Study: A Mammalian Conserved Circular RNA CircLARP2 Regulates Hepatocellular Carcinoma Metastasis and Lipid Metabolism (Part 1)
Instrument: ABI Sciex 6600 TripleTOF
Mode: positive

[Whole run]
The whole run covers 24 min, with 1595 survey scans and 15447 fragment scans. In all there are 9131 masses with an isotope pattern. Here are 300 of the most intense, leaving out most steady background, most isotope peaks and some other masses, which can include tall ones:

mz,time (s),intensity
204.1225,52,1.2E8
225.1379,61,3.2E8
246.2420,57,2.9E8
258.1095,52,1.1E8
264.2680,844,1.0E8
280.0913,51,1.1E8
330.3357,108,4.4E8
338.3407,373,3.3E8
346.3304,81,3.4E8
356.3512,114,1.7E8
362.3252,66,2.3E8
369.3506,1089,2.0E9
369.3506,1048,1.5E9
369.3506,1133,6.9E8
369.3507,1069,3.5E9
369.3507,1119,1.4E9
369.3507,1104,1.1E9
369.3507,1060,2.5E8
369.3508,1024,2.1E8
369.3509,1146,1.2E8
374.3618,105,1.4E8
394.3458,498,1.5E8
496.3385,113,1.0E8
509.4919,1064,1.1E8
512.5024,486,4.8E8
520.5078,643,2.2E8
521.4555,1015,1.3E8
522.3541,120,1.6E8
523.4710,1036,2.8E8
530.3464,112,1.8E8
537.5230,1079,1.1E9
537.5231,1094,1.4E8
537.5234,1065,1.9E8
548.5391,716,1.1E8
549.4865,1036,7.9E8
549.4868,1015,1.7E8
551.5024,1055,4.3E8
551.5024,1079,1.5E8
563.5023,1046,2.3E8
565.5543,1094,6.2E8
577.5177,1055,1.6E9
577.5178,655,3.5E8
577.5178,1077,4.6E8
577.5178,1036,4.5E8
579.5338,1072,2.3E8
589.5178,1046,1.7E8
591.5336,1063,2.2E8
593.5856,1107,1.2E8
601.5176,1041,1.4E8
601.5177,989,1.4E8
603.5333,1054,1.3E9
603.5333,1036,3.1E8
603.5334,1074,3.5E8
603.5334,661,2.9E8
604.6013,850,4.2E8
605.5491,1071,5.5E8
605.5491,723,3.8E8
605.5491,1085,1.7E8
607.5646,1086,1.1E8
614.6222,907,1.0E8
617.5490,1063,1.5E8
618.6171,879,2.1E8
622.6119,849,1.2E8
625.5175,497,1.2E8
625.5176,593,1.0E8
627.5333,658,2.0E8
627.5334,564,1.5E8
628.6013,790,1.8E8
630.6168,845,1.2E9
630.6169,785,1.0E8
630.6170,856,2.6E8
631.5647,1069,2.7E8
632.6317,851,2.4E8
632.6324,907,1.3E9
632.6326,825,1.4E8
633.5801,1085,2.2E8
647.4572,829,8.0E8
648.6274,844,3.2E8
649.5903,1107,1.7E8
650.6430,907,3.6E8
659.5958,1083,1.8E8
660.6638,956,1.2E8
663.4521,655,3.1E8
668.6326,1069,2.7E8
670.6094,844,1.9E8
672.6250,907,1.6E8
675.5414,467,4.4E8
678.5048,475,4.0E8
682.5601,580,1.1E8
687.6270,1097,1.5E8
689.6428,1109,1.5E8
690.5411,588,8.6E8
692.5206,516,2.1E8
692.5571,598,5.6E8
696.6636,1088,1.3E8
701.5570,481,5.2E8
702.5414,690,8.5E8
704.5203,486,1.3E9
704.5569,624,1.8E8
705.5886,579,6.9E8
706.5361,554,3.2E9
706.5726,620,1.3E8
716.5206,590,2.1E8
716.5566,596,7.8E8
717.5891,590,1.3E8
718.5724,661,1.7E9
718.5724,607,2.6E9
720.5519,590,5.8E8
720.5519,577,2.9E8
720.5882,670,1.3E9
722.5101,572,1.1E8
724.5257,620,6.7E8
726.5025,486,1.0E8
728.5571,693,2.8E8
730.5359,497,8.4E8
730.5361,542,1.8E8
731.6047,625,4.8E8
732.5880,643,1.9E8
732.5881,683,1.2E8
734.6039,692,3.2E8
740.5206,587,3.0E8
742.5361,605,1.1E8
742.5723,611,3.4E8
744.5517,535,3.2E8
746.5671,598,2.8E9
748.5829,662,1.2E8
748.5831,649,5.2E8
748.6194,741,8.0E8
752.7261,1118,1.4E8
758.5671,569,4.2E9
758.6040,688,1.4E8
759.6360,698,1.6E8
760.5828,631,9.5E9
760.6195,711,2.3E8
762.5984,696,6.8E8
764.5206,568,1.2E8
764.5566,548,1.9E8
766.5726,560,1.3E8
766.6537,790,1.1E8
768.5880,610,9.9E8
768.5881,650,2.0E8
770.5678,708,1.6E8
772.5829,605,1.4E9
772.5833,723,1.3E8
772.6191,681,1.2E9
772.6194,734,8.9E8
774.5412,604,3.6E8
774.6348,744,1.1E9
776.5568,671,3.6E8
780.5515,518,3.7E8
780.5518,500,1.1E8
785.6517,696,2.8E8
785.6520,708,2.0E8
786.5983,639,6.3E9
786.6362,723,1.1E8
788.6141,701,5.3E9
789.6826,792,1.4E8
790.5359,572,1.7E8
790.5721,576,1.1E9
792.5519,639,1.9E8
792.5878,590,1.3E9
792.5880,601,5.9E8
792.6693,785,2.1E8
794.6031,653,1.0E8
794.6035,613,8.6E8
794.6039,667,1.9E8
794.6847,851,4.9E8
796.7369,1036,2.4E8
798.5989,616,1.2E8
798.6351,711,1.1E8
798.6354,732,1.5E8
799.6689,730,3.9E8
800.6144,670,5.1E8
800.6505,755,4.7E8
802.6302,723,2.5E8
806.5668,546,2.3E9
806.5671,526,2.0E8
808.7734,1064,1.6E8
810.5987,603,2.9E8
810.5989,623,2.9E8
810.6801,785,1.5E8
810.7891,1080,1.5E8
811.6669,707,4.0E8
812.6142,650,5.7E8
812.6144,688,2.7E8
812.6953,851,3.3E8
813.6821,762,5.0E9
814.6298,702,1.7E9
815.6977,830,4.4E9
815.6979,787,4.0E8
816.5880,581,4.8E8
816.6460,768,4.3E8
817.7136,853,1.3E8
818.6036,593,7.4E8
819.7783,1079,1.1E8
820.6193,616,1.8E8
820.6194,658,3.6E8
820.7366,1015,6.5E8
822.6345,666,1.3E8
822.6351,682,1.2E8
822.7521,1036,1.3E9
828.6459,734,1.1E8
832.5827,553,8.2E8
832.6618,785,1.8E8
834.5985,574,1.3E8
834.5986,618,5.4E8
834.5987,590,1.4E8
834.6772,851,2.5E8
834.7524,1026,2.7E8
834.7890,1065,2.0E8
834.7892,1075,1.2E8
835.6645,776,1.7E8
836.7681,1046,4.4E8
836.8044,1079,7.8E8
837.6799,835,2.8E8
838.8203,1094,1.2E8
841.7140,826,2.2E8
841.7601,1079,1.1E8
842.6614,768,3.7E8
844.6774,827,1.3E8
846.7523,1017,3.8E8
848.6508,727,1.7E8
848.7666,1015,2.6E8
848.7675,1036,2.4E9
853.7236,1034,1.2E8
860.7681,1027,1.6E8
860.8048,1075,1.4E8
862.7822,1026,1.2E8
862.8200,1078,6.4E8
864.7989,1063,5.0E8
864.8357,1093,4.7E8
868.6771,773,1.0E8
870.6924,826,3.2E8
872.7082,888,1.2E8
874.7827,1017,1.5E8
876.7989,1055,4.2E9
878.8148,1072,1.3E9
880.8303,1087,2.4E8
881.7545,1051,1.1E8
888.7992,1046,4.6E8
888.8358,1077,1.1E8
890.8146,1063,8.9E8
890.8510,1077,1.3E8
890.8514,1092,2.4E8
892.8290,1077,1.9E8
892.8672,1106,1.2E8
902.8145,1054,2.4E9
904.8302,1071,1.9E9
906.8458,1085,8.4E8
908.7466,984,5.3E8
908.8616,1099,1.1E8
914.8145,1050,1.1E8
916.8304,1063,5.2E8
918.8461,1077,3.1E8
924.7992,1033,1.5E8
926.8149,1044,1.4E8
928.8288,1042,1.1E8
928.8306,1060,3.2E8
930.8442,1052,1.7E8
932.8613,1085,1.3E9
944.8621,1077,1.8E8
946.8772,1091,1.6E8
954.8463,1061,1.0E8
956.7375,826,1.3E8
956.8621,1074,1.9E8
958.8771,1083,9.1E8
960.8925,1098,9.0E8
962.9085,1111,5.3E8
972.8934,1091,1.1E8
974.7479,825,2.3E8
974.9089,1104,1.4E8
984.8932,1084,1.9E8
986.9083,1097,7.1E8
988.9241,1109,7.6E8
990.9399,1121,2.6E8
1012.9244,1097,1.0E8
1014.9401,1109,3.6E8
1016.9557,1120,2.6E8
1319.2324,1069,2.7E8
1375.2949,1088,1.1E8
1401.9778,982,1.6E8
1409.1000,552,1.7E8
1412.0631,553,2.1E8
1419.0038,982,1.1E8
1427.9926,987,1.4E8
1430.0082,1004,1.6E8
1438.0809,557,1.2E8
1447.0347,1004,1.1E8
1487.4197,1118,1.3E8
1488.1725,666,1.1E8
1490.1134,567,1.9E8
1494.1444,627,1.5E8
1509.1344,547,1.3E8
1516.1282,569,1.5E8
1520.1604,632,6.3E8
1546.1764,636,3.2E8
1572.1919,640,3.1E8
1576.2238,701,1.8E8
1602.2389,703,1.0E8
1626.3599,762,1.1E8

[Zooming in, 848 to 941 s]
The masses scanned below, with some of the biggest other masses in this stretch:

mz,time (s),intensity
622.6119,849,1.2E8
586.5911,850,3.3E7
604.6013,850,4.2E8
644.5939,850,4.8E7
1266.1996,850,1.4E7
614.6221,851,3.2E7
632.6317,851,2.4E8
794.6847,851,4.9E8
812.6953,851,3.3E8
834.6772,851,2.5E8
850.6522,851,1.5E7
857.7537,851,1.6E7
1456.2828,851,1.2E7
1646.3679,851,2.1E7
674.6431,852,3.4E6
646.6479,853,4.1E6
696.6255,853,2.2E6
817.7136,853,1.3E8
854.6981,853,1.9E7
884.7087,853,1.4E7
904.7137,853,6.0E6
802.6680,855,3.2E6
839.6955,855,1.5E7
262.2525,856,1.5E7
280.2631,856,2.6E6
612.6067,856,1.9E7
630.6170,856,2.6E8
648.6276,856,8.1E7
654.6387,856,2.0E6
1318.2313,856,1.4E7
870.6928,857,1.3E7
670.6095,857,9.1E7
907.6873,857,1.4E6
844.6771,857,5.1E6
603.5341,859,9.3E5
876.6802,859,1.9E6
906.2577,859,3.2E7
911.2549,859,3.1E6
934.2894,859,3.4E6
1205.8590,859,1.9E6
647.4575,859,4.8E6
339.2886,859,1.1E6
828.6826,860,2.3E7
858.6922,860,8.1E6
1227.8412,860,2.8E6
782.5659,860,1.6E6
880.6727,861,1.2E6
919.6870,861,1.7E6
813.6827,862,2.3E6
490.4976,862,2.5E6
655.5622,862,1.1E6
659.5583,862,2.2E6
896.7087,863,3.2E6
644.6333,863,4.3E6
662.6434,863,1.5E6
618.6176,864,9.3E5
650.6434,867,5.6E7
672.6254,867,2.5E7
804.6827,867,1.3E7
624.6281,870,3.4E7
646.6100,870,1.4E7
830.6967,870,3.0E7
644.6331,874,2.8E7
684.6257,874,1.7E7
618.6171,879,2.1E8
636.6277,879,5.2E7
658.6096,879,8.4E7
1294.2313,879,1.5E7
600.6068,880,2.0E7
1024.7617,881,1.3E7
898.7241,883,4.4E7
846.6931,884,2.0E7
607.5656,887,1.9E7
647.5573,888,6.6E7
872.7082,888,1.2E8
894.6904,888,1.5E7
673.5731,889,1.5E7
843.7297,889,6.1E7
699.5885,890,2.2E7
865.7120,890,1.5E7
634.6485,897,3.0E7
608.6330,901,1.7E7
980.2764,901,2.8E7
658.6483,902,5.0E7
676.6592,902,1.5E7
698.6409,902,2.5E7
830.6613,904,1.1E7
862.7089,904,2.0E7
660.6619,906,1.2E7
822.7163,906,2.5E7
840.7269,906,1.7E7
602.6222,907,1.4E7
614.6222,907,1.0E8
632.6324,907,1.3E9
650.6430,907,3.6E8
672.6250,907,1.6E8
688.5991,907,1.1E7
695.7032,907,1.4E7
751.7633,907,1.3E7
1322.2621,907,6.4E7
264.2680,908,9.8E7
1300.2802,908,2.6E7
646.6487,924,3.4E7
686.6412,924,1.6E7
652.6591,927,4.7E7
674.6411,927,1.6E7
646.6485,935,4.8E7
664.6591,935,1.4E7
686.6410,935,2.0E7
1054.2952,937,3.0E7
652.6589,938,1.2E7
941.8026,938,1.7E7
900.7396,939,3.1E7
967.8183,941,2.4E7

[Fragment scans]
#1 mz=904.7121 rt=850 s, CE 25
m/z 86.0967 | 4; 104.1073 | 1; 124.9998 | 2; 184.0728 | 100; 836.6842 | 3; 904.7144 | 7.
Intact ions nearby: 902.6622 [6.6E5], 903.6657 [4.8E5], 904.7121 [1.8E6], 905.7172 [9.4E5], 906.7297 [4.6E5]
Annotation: Ion C54H99NO7P+, likely [M+H]+ of C54H98NO7P; structure open.
Peak assignments: 86.0967 C5H12N+; 184.0728 C5H15NO4P+; 904.7144 precursor

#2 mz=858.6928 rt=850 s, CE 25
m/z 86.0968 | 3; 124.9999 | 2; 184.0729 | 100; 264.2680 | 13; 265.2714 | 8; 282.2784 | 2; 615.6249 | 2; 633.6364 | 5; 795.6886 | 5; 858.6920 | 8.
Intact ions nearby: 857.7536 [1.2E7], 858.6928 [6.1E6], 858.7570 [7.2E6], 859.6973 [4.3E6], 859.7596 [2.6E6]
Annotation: Likely the lipid PC 41:1 (C49H96NO8P, [M+H]+). The spectrum may be mixed.
Peak assignments: 184.0729 C5H15NO4P+; 264.2680 C18H34N+; 858.6920 precursor

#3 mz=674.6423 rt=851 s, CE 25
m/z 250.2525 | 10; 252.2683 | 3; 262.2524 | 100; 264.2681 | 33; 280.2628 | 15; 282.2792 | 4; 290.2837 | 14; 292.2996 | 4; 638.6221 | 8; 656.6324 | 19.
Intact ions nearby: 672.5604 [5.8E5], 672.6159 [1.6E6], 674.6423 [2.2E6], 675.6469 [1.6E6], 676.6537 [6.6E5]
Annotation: Level 3: Cer 44:3;O2 | C44H83NO3 | [M+H]+.
Peak assignments: 250.2525 C17H32N+; 262.2524 C18H32N+; 264.2681 C18H34N+; 280.2628 C18H34NO+; 290.2837 C20H36N+; 638.6221 C44H80NO+ loss of 2 H2O; 656.6324 C44H82NO2+ loss of H2O

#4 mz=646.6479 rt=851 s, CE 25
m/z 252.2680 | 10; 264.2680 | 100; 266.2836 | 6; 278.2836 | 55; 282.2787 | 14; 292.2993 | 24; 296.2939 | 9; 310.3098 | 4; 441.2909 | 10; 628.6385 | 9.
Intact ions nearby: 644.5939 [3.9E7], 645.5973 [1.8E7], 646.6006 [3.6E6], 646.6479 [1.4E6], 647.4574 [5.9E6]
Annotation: Ion C43H84NO2+, likely [M+H-H2O]+ of C43H85NO3; structure open. Likely class: Sphingolipids.
Peak assignments: 252.2680 C17H34N+; 264.2680 C18H34N+; 266.2836 C18H36N+; 278.2836 C19H36N+; 282.2787 C18H36NO+; 292.2993 C20H38N+; 310.3098 C20H40NO+; 628.6385 C43H82NO+ loss of H2O

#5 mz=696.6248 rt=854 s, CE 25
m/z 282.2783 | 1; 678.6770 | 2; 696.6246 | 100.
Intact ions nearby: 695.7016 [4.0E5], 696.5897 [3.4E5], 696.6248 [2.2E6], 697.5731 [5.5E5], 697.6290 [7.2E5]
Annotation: Comes out with scan 3, and together they fit one molecule, C44H83NO3, as [M+H]+ there and [M+Na]+ here. The ion is then C44H83NNaO3+.

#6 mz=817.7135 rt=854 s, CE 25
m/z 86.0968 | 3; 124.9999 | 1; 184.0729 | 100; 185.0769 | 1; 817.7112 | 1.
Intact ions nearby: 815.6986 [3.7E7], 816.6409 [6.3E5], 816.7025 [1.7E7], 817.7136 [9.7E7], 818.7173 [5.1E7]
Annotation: Ion C47H98N2O6P+, likely [M+H]+ of C47H97N2O6P; structure open.
Peak assignments: 184.0729 C5H15NO4P+; 817.7112 precursor

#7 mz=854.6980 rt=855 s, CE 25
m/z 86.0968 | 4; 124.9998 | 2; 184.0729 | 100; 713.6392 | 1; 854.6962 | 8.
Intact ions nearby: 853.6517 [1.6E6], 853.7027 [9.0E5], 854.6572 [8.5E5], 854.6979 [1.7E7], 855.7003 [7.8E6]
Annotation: Ion C50H97NO7P+, likely [M+H]+ of C50H96NO7P; structure open.
Peak assignments: 184.0729 C5H15NO4P+; 854.6962 precursor

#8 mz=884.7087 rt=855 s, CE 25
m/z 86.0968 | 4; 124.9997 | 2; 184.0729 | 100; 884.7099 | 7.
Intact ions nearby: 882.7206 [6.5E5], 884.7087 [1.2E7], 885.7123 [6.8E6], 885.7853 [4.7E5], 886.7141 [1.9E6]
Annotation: Ion C51H99NO8P+, likely [M+H]+ of C51H98NO8P; structure open. Likely class: Glycerophospholipids.
Peak assignments: 184.0729 C5H15NO4P+; 884.7099 precursor

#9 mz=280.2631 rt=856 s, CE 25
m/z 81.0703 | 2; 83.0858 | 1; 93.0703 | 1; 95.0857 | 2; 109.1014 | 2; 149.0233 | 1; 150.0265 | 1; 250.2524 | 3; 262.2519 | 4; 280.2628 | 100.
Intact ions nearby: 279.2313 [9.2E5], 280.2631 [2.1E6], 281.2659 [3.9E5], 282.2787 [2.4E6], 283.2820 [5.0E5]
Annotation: Ion formula C18H34NO+; adduct and structure open.
Peak assignments: 81.0703 C6H9+; 83.0858 C6H11+; 93.0703 C7H9+; 95.0857 C7H11+; 109.1014 C8H13+; 250.2524 C17H32N+ loss of CH2O; 280.2628 precursor

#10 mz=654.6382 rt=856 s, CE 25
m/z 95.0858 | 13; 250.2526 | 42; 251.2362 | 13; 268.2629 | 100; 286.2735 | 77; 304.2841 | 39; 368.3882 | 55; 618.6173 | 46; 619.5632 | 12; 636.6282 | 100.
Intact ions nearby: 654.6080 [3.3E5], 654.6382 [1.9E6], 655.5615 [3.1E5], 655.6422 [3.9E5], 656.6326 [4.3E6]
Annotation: Ion C41H84NO4+, likely [M+H]+ of C41H83NO4; structure open.
Peak assignments: 95.0858 C7H11+; 250.2526 C17H32N+; 251.2362 C17H31O+; 268.2629 C17H34NO+; 286.2735 C17H36NO2+; 304.2841 C17H38NO3+; 368.3882 C24H50NO+; 618.6173 C41H80NO2+ loss of 2 H2O; 636.6282 C41H82NO3+ loss of H2O

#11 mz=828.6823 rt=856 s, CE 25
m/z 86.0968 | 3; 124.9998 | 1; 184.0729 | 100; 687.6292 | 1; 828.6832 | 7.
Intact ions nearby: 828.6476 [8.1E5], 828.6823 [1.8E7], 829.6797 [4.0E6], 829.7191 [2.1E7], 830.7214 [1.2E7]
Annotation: Ion C48H95NO7P+, likely [M+H]+ of C48H94NO7P; structure open.
Peak assignments: 184.0729 C5H15NO4P+; 828.6832 precursor

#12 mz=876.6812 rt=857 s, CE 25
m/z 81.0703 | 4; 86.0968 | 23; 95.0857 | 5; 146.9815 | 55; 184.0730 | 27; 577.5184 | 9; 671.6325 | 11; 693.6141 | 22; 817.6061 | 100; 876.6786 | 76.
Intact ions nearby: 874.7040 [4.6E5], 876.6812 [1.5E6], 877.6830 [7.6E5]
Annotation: Ion C50H96NNaO7P+, likely [M+Na]+ of C50H96NO7P; structure open.
Peak assignments: 86.0968 C5H12N+; 95.0857 C7H11+; 146.9815 C2H5NaO4P+; 817.6061 C47H87NaO7P+ loss of C3H9N; 876.6786 precursor

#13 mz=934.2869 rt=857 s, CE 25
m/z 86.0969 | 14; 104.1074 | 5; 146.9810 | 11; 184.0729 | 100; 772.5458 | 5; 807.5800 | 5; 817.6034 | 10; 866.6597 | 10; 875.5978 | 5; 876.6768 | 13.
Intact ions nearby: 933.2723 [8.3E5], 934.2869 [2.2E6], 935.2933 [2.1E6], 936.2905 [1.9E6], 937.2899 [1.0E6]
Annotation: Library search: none. Formula: undetermined. Small ions: 104.1074 C5H14NO+, 86.0969 C5H12N+.

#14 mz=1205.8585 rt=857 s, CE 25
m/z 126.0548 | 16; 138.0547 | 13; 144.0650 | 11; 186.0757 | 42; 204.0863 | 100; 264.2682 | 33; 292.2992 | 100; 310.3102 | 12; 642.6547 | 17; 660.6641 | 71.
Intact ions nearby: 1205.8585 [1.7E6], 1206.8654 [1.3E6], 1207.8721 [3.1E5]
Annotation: Ion C64H121N2O18+, likely [M+H]+ of C64H120N2O18; structure open. Likely class: Sphingolipids.
Peak assignments: 126.0548 C6H8NO2+; 138.0547 C7H8NO2+; 144.0650 C6H10NO3+; 186.0757 C8H12NO4+; 204.0863 C8H14NO5+; 264.2682 C18H34N+; 292.2992 C20H38N+; 310.3102 C20H40NO+
Possible structures for C64H120N2O18 [M+H]+ (probability): 0.11 GA2 d20:1/24:0, CCCCCCCCCCCCCCCC=CC(O)C(COC1OC(CO)C(OC2OC(CO)C(OC3OC(CO)C(O)C(O)C3NC(C)=O)C(O)C2O)C(O)C1O)NC(=O)CCCCCCCCCCCCCCCCCCCCCCC; 0.03 GA2 d18:1/26:0, CCCCCCCCCCCCCC=CC(O)C(COC1OC(CO)C(OC2OC(CO)C(OC3OC(CO)C(O)C(O)C3NC(C)=O)C(O)C2O)C(O)C1O)NC(=O)CCCCCCCCCCCCCCCCCCCCCCCCC; 0.86 something else

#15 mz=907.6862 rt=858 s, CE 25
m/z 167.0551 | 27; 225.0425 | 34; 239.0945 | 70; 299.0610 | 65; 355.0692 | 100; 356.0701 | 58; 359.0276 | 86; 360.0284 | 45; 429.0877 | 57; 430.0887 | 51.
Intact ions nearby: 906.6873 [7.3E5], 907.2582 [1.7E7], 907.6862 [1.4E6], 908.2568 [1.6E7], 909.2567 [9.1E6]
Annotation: Reads as siloxane background ion. The spectrum may be mixed.

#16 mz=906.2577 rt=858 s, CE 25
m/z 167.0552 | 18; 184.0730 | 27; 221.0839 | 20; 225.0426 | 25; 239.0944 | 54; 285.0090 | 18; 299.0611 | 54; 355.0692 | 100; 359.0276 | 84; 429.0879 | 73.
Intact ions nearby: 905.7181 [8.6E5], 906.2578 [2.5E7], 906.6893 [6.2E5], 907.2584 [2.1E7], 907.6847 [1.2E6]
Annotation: Reads as siloxane background ion.

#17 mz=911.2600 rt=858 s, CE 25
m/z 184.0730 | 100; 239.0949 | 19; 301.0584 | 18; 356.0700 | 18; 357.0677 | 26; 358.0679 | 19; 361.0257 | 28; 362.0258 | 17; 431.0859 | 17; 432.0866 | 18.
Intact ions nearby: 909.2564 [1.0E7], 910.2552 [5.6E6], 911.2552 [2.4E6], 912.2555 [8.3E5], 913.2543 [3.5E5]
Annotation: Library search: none. Formula: undetermined.

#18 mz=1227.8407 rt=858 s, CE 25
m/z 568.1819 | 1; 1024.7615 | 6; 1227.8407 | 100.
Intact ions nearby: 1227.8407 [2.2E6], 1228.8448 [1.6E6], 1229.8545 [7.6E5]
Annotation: Comes out with scan 14, and the two masses fit one molecule, C64H120N2O18, as [M+H]+ there and [M+Na]+ here. [M+Na]+ of C64H120N2O18; a weak lead is CCCCCCCCCCCCCC=CC(O)C(COC1OC(CO)C(OC2OC(CO)C(O)C(OC3OC(CO)C(O)C(O)C3NC(C)=O)C2O)C(O)C1O)NC(=O)CCCCCCCCCCCCCCCCCCCCCCCCC or something close to it. Another ion of the same compound would help confirm this.
Peak assignments: 1024.7615 C56H107NNaO13+; 1227.8407 precursor

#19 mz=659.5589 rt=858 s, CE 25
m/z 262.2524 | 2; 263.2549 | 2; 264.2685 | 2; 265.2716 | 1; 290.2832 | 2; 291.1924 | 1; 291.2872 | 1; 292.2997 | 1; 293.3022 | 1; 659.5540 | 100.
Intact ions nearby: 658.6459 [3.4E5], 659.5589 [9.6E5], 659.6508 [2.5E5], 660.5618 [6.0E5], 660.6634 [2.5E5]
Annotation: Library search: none. Formula: undetermined.

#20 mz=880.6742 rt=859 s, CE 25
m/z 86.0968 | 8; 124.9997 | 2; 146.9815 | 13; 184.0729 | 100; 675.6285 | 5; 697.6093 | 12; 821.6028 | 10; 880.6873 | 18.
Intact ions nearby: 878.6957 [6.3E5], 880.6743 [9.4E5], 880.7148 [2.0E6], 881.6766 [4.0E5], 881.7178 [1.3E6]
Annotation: Appears at about the same time as scan 2, and together they fit one molecule, C49H96NO8P, as [M+H]+ there and [M+Na]+ here. So this ion is probably C49H96NNaO8P+.
Peak assignments: 86.0968 C5H12N+; 146.9815 C2H5NaO4P+; 697.6093 C44H82NaO4+; 821.6028 C46H87NaO8P+ loss of C3H9N; 880.6873 precursor

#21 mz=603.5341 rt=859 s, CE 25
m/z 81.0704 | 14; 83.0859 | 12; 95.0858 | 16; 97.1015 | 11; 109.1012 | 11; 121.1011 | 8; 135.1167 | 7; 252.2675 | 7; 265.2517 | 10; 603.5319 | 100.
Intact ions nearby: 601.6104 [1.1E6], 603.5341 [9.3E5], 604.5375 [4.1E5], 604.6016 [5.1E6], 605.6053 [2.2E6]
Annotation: Ion formula C39H71O4+; adduct and structure open.
Peak assignments: 81.0704 C6H9+; 83.0859 C6H11+; 95.0858 C7H11+; 97.1015 C7H13+; 109.1012 C8H13+; 121.1011 C9H13+; 135.1167 C10H15+; 603.5319 precursor

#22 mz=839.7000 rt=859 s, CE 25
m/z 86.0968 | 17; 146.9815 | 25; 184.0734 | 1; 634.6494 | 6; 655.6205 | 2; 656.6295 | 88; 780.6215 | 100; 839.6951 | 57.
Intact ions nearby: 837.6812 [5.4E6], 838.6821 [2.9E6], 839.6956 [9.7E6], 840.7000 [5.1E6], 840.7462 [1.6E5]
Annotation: Appears at about the same time as scan 6, and the two masses fit one molecule, C47H97N2O6P, as [M+H]+ there and [M+Na]+ here. The ion is then C47H97N2NaO6P+.

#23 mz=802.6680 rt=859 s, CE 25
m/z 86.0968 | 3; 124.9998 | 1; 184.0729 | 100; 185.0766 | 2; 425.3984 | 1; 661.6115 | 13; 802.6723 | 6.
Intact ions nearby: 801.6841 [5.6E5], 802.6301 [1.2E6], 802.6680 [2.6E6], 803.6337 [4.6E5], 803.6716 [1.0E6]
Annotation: [M+H]+ of PC O-38:1, C46H92NO7P (rule-based lipid annotation).
Peak assignments: 184.0729 C5H15NO4P+; 661.6115 C43H81O4+; 802.6723 precursor

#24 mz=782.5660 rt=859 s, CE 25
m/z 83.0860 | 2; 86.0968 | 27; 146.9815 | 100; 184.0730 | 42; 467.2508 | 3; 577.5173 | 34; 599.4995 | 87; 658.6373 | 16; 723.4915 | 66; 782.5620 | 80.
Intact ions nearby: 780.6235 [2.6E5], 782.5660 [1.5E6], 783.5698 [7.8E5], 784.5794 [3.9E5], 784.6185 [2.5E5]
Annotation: C42H82NO8P, seen as [M+Na]+: PC 34:1. Sum composition; the individual chains are not resolved.
Peak assignments: 86.0968 C5H12N+; 146.9815 C2H5NaO4P+; 577.5173 C35H70NaO4+; 599.4995 C37H68NaO4+; 782.5620 precursor

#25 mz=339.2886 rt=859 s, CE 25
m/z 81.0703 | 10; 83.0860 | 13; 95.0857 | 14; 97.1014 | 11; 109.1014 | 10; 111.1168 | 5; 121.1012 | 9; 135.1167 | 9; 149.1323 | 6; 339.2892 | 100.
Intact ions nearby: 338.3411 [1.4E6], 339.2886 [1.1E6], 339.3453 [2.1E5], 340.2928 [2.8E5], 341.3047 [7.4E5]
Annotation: Ion C21H39O3+, likely [M+H-H2O]+ of C21H40O4; structure open.
Peak assignments: 81.0703 C6H9+; 83.0860 C6H11+; 95.0857 C7H11+; 97.1014 C7H13+; 109.1014 C8H13+; 111.1168 C8H15+; 121.1012 C9H13+; 135.1167 C10H15+; 149.1323 C11H17+; 339.2892 precursor

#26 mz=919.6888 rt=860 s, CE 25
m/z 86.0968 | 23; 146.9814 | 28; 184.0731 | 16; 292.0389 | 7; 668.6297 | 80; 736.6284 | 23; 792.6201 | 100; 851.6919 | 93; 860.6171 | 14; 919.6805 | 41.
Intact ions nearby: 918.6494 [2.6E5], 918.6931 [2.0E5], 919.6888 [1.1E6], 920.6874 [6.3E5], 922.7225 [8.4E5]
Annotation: Ion formula probably C53H96N2O8P+. Another ion of the same compound would help confirm this.
Peak assignments: 86.0968 C5H12N+; 184.0731 C5H15NO4P+; 851.6919 C51H96O7P+ loss of C2N2O; 860.6171 C50H87NO8P+ loss of C3H9N; 919.6805 precursor

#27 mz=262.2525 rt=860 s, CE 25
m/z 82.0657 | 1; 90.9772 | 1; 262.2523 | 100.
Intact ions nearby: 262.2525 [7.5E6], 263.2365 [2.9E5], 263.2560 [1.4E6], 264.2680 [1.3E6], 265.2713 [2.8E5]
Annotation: Ion formula C18H32N+; adduct and structure open.
Peak assignments: 82.0657 C5H8N+; 262.2523 precursor

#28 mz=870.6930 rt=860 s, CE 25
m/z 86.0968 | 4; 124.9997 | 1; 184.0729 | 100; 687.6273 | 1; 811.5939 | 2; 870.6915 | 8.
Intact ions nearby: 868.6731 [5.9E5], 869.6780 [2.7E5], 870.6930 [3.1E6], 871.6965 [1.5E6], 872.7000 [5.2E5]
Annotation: [M+H]+ of PC 42:2, C50H96NO8P (rule-based lipid annotation).
Peak assignments: 86.0968 C5H12N+; 184.0729 C5H15NO4P+; 870.6915 precursor

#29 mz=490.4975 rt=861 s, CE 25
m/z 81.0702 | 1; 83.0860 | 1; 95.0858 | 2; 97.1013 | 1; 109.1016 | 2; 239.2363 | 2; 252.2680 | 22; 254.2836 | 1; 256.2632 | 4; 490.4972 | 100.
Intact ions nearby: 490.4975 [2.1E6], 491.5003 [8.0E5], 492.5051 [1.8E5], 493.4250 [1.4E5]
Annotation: Level 4: C33H64NO+.
Peak assignments: 81.0702 C6H9+; 83.0860 C6H11+; 95.0858 C7H11+; 97.1013 C7H13+; 109.1016 C8H13+; 239.2363 C16H31O+; 252.2680 C17H34N+; 254.2836 C17H36N+; 256.2632 C16H34NO+; 490.4972 precursor

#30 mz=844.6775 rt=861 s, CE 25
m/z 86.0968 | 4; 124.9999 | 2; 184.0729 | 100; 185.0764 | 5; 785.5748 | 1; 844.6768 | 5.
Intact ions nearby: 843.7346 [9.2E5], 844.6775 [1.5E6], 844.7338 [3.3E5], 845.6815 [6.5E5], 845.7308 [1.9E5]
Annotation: Lipid: PC 40:1 (C48H94NO8P, [M+H]+).
Peak assignments: 184.0729 C5H15NO4P+; 844.6768 precursor

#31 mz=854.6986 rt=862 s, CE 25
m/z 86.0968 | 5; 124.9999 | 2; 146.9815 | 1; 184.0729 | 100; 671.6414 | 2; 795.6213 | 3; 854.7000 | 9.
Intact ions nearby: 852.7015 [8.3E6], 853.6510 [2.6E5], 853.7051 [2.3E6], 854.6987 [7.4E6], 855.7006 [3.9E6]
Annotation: [M+H]+ of PC O-42:3, C50H96NO7P (rule-based lipid annotation). Only the total of carbons and double bonds is known.
Peak assignments: 86.0968 C5H12N+; 184.0729 C5H15NO4P+; 854.7000 precursor

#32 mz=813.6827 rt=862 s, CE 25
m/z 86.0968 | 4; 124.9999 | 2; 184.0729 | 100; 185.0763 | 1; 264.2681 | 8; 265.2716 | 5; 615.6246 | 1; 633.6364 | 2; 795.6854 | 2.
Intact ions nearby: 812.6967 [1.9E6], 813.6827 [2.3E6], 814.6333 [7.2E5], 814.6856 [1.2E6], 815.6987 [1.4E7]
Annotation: Level 3: SM 42:2;O2 | C47H93N2O6P | [M+H]+. Only the total of carbons and double bonds is known.
Peak assignments: 184.0729 C5H15NO4P+; 264.2681 C18H34N+

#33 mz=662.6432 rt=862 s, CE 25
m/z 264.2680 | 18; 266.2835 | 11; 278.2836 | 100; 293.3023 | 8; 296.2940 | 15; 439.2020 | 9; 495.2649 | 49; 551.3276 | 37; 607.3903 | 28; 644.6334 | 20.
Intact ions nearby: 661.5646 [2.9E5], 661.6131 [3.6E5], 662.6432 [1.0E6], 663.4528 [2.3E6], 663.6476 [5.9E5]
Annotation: Ion C43H84NO3+, likely [M+H]+ of C43H83NO3; structure open.
Peak assignments: 264.2680 C18H34N+; 266.2835 C18H36N+; 278.2836 C19H36N+; 296.2940 C19H38NO+; 644.6334 C43H82NO2+ loss of H2O

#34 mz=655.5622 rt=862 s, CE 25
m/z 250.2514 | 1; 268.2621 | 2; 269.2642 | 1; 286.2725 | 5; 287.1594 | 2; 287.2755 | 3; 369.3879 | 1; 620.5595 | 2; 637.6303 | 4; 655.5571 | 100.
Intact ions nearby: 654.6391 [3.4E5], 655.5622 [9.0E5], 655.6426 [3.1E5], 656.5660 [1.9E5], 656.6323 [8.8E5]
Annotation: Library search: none. Formula: undetermined.

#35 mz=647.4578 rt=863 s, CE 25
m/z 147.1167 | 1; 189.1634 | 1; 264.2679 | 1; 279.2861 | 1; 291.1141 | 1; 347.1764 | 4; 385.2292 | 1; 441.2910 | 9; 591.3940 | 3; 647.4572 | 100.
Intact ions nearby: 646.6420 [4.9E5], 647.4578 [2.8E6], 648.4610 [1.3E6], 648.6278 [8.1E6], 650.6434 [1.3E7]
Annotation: Ion C42H64O3P+, likely [M+H]+ of C42H63O3P; structure open.
Peak assignments: 147.1167 C11H15+; 189.1634 C14H21+; 291.1141 C16H20O3P+; 347.1764 C20H28O3P+; 647.4572 precursor
Possible structures for C42H63O3P [M+H]+ (probability): 0.21 Irgafos 168, CC(C)(C)c1ccc(OP(Oc2ccc(C(C)(C)C)cc2C(C)(C)C)Oc2ccc(C(C)(C)C)cc2C(C)(C)C)c(C(C)(C)C)c1; 0.03 tris(3,5-ditert-butylphenyl) phosphite, CC(C)(C)c1cc(OP(Oc2cc(C(C)(C)C)cc(C(C)(C)C)c2)Oc2cc(C(C)(C)C)cc(C(C)(C)C)c2)cc(C(C)(C)C)c1; 0.76 something else

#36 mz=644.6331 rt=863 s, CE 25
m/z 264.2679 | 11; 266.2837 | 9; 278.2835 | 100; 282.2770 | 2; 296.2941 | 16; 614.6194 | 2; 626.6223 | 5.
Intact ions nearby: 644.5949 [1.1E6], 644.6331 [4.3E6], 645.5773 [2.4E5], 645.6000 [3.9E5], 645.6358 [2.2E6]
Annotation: Comes out with scan 33, and together they fit one molecule, C43H83NO3, as [M+H]+ there and [M+H-H2O]+ here. So this ion is probably C43H82NO2+.
Peak assignments: 264.2679 C18H34N+; 266.2837 C18H36N+; 278.2835 C19H36N+; 296.2941 C19H38NO+; 626.6223 C43H80NO+ loss of H2O

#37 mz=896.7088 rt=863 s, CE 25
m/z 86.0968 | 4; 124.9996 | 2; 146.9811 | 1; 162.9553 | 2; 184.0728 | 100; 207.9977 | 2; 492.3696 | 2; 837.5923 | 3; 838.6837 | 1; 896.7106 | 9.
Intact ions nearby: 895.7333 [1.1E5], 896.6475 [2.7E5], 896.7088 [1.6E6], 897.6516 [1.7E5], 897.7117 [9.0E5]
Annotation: Level 3: PC 44:3 | C52H98NO8P | [M+H]+. Sum composition; the individual chains are not resolved.
Peak assignments: 86.0968 C5H12N+; 184.0728 C5H15NO4P+; 896.7106 precursor

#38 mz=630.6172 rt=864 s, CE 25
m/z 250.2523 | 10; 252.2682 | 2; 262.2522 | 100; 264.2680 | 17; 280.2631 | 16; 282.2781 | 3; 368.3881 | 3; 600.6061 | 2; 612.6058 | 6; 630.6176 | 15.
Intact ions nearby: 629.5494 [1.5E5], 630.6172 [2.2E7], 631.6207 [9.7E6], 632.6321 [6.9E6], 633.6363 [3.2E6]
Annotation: Ion C42H80NO2+, likely [M+H-H2O]+ of C42H81NO3; structure open.
Peak assignments: 250.2523 C17H32N+; 262.2522 C18H32N+; 264.2680 C18H34N+; 280.2631 C18H34NO+; 630.6176 precursor

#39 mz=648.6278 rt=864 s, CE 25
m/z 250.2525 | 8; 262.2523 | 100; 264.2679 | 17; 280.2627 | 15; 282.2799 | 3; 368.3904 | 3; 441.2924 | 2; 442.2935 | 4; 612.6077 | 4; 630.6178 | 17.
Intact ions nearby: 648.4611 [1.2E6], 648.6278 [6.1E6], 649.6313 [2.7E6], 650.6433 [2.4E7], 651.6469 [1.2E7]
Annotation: Elutes with scan 38, and the two masses fit one molecule, C42H81NO3, as [M+H-H2O]+ there and [M+H]+ here. That would make the ion C42H82NO3+.
Peak assignments: 250.2525 C17H32N+; 262.2523 C18H32N+; 264.2679 C18H34N+; 612.6077 C42H78NO+ loss of 2 H2O; 630.6178 C42H80NO2+ loss of H2O

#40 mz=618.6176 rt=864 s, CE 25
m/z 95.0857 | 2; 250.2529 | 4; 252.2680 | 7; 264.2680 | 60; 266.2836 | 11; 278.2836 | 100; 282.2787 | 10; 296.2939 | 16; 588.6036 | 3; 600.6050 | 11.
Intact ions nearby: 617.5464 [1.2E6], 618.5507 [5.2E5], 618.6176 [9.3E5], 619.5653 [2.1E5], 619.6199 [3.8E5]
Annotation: Ion formula C41H80NO2+; adduct and structure open.
Peak assignments: 250.2529 C17H32N+; 252.2680 C17H34N+; 264.2680 C18H34N+; 266.2836 C18H36N+; 278.2836 C19H36N+; 282.2787 C18H36NO+

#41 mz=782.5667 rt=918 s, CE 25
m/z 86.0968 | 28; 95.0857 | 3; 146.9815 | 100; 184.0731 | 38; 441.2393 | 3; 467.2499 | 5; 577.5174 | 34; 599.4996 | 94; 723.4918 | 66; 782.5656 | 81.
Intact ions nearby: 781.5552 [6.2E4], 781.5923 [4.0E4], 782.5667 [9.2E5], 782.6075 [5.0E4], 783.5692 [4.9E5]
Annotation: Ion formula C42H82NNaO8P+; adduct and structure open. Likely class: Glycerophospholipids.
Peak assignments: 86.0968 C5H12N+; 146.9815 C2H5NaO4P+; 577.5174 C35H70NaO4+; 599.4996 C37H68NaO4+; 723.4918 C39H73NaO8P+ loss of C3H9N; 782.5656 precursor

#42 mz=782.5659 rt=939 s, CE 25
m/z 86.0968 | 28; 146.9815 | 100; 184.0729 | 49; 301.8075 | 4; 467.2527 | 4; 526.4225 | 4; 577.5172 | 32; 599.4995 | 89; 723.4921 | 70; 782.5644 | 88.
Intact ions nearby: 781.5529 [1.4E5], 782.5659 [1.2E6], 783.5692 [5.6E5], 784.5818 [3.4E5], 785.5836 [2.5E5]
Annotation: Lipid PC 34:1 (C42H82NO8P, [M+Na]+); chains and positions are not fixed.
Peak assignments: 86.0968 C5H12N+; 146.9815 C2H5NaO4P+; 577.5172 C35H70NaO4+; 599.4995 C37H68NaO4+; 723.4921 C39H73NaO8P+ loss of C3H9N; 782.5644 precursor

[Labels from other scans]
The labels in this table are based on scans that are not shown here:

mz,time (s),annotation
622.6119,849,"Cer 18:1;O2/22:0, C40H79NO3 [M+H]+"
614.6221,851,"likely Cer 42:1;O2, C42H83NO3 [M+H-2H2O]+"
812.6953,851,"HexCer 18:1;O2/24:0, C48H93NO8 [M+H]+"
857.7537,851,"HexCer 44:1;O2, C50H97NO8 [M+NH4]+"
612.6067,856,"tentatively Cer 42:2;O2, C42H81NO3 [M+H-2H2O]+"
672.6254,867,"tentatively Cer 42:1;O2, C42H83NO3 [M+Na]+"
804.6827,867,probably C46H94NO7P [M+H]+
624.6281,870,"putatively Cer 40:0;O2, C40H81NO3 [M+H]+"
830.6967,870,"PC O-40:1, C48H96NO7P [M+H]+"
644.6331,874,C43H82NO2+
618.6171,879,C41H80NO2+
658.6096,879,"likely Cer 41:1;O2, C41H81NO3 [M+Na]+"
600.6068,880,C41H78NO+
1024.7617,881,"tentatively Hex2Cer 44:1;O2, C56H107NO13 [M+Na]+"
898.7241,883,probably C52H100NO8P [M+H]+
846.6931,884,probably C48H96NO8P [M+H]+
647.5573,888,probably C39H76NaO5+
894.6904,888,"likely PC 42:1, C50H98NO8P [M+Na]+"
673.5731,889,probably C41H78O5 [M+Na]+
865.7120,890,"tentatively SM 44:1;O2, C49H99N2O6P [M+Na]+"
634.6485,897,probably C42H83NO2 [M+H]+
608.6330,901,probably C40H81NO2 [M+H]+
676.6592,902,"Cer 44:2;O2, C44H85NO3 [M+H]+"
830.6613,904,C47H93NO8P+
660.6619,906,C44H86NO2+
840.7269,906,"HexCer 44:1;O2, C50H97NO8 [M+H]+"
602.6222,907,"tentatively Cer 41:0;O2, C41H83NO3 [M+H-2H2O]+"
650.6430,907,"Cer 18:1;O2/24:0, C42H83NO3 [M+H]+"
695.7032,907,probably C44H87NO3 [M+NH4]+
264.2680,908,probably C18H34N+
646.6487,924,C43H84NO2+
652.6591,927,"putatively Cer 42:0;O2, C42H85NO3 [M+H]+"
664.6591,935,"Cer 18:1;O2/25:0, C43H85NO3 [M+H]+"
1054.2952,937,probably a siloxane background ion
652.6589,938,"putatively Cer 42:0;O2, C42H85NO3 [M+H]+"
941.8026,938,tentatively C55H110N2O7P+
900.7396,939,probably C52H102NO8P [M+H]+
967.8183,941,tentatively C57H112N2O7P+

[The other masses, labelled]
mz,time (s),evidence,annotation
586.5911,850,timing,probably [M+H-2H2O]+ of the molecule that gives 622.6119 (Cer 18:1;O2/22:0)
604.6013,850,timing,probably [M+H-H2O]+ of the molecule that gives 622.6119 (Cer 18:1;O2/22:0)
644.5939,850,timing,probably [M+Na]+ of the molecule that gives 622.6119 (Cer 18:1;O2/22:0)
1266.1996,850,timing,probably [2M+Na]+ of the molecule that gives 622.6119 (Cer 18:1;O2/22:0)
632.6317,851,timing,probably [M+H-H2O]+ of the molecule that gives 614.6221 (likely Cer 42:1;O2)
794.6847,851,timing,probably [M+H-H2O]+ of the molecule that gives 812.6953 (HexCer 18:1;O2/24:0)
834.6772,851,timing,probably [M+Na]+ of the molecule that gives 812.6953 (HexCer 18:1;O2/24:0)
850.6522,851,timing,probably [M+K]+ of the molecule that gives 812.6953 (HexCer 18:1;O2/24:0)
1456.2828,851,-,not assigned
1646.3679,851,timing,probably [2M+Na]+ of the molecule that gives 812.6953 (HexCer 18:1;O2/24:0)
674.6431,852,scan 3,"Cer 44:3;O2, C44H83NO3 [M+H]+"
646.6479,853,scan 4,probably C43H85NO3 [M+H-H2O]+
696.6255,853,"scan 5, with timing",probably [M+Na]+ of the molecule that gives 674.6431 (Cer 44:3;O2)
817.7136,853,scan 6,probably C47H97N2O6P [M+H]+
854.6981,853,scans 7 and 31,"PC O-42:3, C50H96NO7P [M+H]+"
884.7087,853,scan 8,probably C51H98NO8P [M+H]+
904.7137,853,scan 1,probably C54H98NO7P [M+H]+
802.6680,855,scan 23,"PC O-38:1, C46H92NO7P [M+H]+"
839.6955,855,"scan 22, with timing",probably [M+Na]+ of the molecule that gives 817.7136 (C47H97N2O6P)
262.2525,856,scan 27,C18H32N+
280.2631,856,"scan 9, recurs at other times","C18H34NO+ (perhaps background, or a peak's tail)"
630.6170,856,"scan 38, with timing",probably [M+H-H2O]+ of the molecule that gives 612.6067 (tentatively Cer 42:2;O2)
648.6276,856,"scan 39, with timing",probably [M+H]+ of the molecule that gives 612.6067 (tentatively Cer 42:2;O2)
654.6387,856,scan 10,probably C41H83NO4 [M+H]+
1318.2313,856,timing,probably [2M+Na]+ of the molecule that gives 612.6067 (tentatively Cer 42:2;O2)
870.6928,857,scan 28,"PC 42:2, C50H96NO8P [M+H]+"
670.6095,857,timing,probably [M+Na]+ of the molecule that gives 612.6067 (tentatively Cer 42:2;O2)
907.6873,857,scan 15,probably a siloxane background ion
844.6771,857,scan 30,"PC 40:1, C48H94NO8P [M+H]+"
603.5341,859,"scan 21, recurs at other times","C39H71O4+ (perhaps background, or a peak's tail)"
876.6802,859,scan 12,probably C50H96NO7P [M+Na]+
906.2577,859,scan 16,probably a siloxane background ion
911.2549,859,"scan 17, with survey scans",probably an isotope peak of 909.2567
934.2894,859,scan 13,not assigned
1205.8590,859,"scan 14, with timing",probably [M+H]+ of the molecule that gives 1227.8412 (C64H120N2O18)
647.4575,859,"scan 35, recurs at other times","probably C42H63O3P [M+H]+ (perhaps background, or a peak's tail)"
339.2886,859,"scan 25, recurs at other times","probably C21H40O4 [M+H-H2O]+ (perhaps background, or a peak's tail)"
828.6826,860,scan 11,probably C48H94NO7P [M+H]+
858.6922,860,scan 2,"likely PC 41:1, C49H96NO8P [M+H]+ (the spectrum may be mixed)"
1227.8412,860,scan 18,"tentatively CCCCCCCCCCCCCC=CC(O)C(COC1OC(CO)C(OC2OC(CO)C(O)C(OC3OC(CO)C(O)C(O)C3NC(C)=O)C2O)C(O)C1O)NC(=O)CCCCCCCCCCCCCCCCCCCCCCCCC or an isomer, C64H120N2O18 [M+Na]+"
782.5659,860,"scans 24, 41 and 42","putatively PC 34:1, C42H82NO8P [M+Na]+"
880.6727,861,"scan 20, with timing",probably [M+Na]+ of the molecule that gives 858.6922 (likely PC 41:1)
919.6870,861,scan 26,tentatively C53H96N2O8P+
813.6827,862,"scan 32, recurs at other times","SM 42:2;O2, C47H93N2O6P [M+H]+ (perhaps background, or a peak's tail)"
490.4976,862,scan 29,C33H64NO+
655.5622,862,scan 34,not assigned
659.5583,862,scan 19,not assigned
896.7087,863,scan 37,"PC 44:3, C52H98NO8P [M+H]+"
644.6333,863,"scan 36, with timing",probably [M+H-H2O]+ of the molecule that gives 662.6434 (C43H83NO3)
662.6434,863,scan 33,probably C43H83NO3 [M+H]+
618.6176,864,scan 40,C41H80NO2+
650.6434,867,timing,probably [M+H]+ of the molecule that gives 672.6254 (tentatively Cer 42:1;O2)
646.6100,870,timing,probably [M+Na]+ of the molecule that gives 624.6281 (putatively Cer 40:0;O2)
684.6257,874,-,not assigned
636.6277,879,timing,probably [M+H]+ of the molecule that gives 658.6096 (likely Cer 41:1;O2)
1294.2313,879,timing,probably [2M+Na]+ of the molecule that gives 658.6096 (likely Cer 41:1;O2)
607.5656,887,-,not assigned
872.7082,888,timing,probably [M+H]+ of the molecule that gives 894.6904 (likely PC 42:1)
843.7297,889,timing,probably [M+H]+ of the molecule that gives 865.7120 (tentatively SM 44:1;O2)
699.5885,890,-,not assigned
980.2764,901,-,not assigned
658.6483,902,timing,probably [M+H-H2O]+ of the molecule that gives 676.6592 (Cer 44:2;O2)
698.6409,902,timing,probably [M+Na]+ of the molecule that gives 676.6592 (Cer 44:2;O2)
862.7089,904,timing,probably [M+Na]+ of the molecule that gives 840.7269 (HexCer 44:1;O2)
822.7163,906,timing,probably [M+H-H2O]+ of the molecule that gives 840.7269 (HexCer 44:1;O2)
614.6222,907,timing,probably [M+H-2H2O]+ of the molecule that gives 650.6430 (Cer 18:1;O2/24:0)
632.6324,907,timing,probably [M+H-H2O]+ of the molecule that gives 650.6430 (Cer 18:1;O2/24:0)
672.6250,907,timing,probably [M+Na]+ of the molecule that gives 650.6430 (Cer 18:1;O2/24:0)
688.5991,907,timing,probably [M+K]+ of the molecule that gives 650.6430 (Cer 18:1;O2/24:0)
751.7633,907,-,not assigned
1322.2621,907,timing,probably [2M+Na]+ of the molecule that gives 650.6430 (Cer 18:1;O2/24:0)
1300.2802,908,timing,probably [2M+H]+ of the molecule that gives 650.6430 (Cer 18:1;O2/24:0)
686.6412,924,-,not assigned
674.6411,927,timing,probably [M+Na]+ of the molecule that gives 652.6591 (putatively Cer 42:0;O2)
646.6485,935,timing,probably [M+H-H2O]+ of the molecule that gives 664.6591 (Cer 18:1;O2/25:0)
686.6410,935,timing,probably [M+Na]+ of the molecule that gives 664.6591 (Cer 18:1;O2/25:0)

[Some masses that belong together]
- At 849 s, 5 masses probably come from one molecule, Cer 18:1;O2/22:0 (C40H79NO3): 622.6119 [M+H]+, 644.5939 [M+Na]+, 604.6013 [M+H-H2O]+, 586.5911 [M+H-2H2O]+ and 1266.1996 [2M+Na]+.
- At 851 s, 5 masses probably come from one molecule, HexCer 18:1;O2/24:0 (C48H93NO8): 812.6953 [M+H]+, 834.6772 [M+Na]+, 850.6522 [M+K]+, 794.6847 [M+H-H2O]+ and 1646.3679 [2M+Na]+.
- At 851 s, 2 masses probably come from one molecule, likely Cer 42:1;O2 (C42H83NO3): 614.6221 [M+H-2H2O]+ and 632.6317 [M+H-H2O]+.
- At 852 s, 2 masses probably come from one molecule, Cer 44:3;O2 (C44H83NO3): 674.6431 [M+H]+ and 696.6255 [M+Na]+.
- At 853 s, 2 masses probably come from one molecule, C47H97N2O6P: 817.7136 [M+H]+ and 839.6955 [M+Na]+.
- At 856 s, 5 masses probably come from one molecule, tentatively Cer 42:2;O2 (C42H81NO3): 612.6067 [M+H-2H2O]+, 648.6276 [M+H]+, 670.6095 [M+Na]+, 630.6170 [M+H-H2O]+ and 1318.2313 [2M+Na]+.
- At 860 s, 2 masses probably come from one molecule, likely PC 41:1 (C49H96NO8P): 858.6922 [M+H]+ and 880.6727 [M+Na]+.
- At 860 s, 2 masses probably come from one molecule, tentatively CCCCCCCCCCCCCC=CC(O)C(COC1OC(CO)C(OC2OC(CO)C(O)C(OC3OC(CO)C(O)C(O)C3NC(C)=O)C2O)C(O)C1O)NC(=O)CCCCCCCCCCCCCCCCCCCCCCCCC or an isomer (C64H120N2O18): 1227.8412 [M+Na]+ and 1205.8590 [M+H]+.
- At 863 s, 2 masses probably come from one molecule, C43H83NO3: 662.6434 [M+H]+ and 644.6333 [M+H-H2O]+.
- At 867 s, 2 masses probably come from one molecule, tentatively Cer 42:1;O2 (C42H83NO3): 672.6254 [M+Na]+ and 650.6434 [M+H]+.
- At 870 s, 2 masses probably come from one molecule, putatively Cer 40:0;O2 (C40H81NO3): 624.6281 [M+H]+ and 646.6100 [M+Na]+.
- At 879 s, 3 masses probably come from one molecule, likely Cer 41:1;O2 (C41H81NO3): 658.6096 [M+Na]+, 636.6277 [M+H]+ and 1294.2313 [2M+Na]+.
- At 888 s, 2 masses probably come from one molecule, likely PC 42:1 (C50H98NO8P): 894.6904 [M+Na]+ and 872.7082 [M+H]+.
- At 890 s, 2 masses probably come from one molecule, tentatively SM 44:1;O2 (C49H99N2O6P): 865.7120 [M+Na]+ and 843.7297 [M+H]+.
- At 902 s, 3 masses probably come from one molecule, Cer 44:2;O2 (C44H85NO3): 676.6592 [M+H]+, 698.6409 [M+Na]+ and 658.6483 [M+H-H2O]+.
- At 906 s, 3 masses probably come from one molecule, HexCer 44:1;O2 (C50H97NO8): 840.7269 [M+H]+, 862.7089 [M+Na]+ and 822.7163 [M+H-H2O]+.
- At 907 s, 7 masses probably come from one molecule, Cer 18:1;O2/24:0 (C42H83NO3): 650.6430 [M+H]+, 672.6250 [M+Na]+, 688.5991 [M+K]+, 632.6324 [M+H-H2O]+, 614.6222 [M+H-2H2O]+, 1300.2802 [2M+H]+ and 1322.2621 [2M+Na]+.
- At 927 s, 2 masses probably come from one molecule, putatively Cer 42:0;O2 (C42H85NO3): 652.6591 [M+H]+ and 674.6411 [M+Na]+.
- At 935 s, 3 masses probably come from one molecule, Cer 18:1;O2/25:0 (C43H85NO3): 664.6591 [M+H]+, 686.6410 [M+Na]+ and 646.6485 [M+H-H2O]+.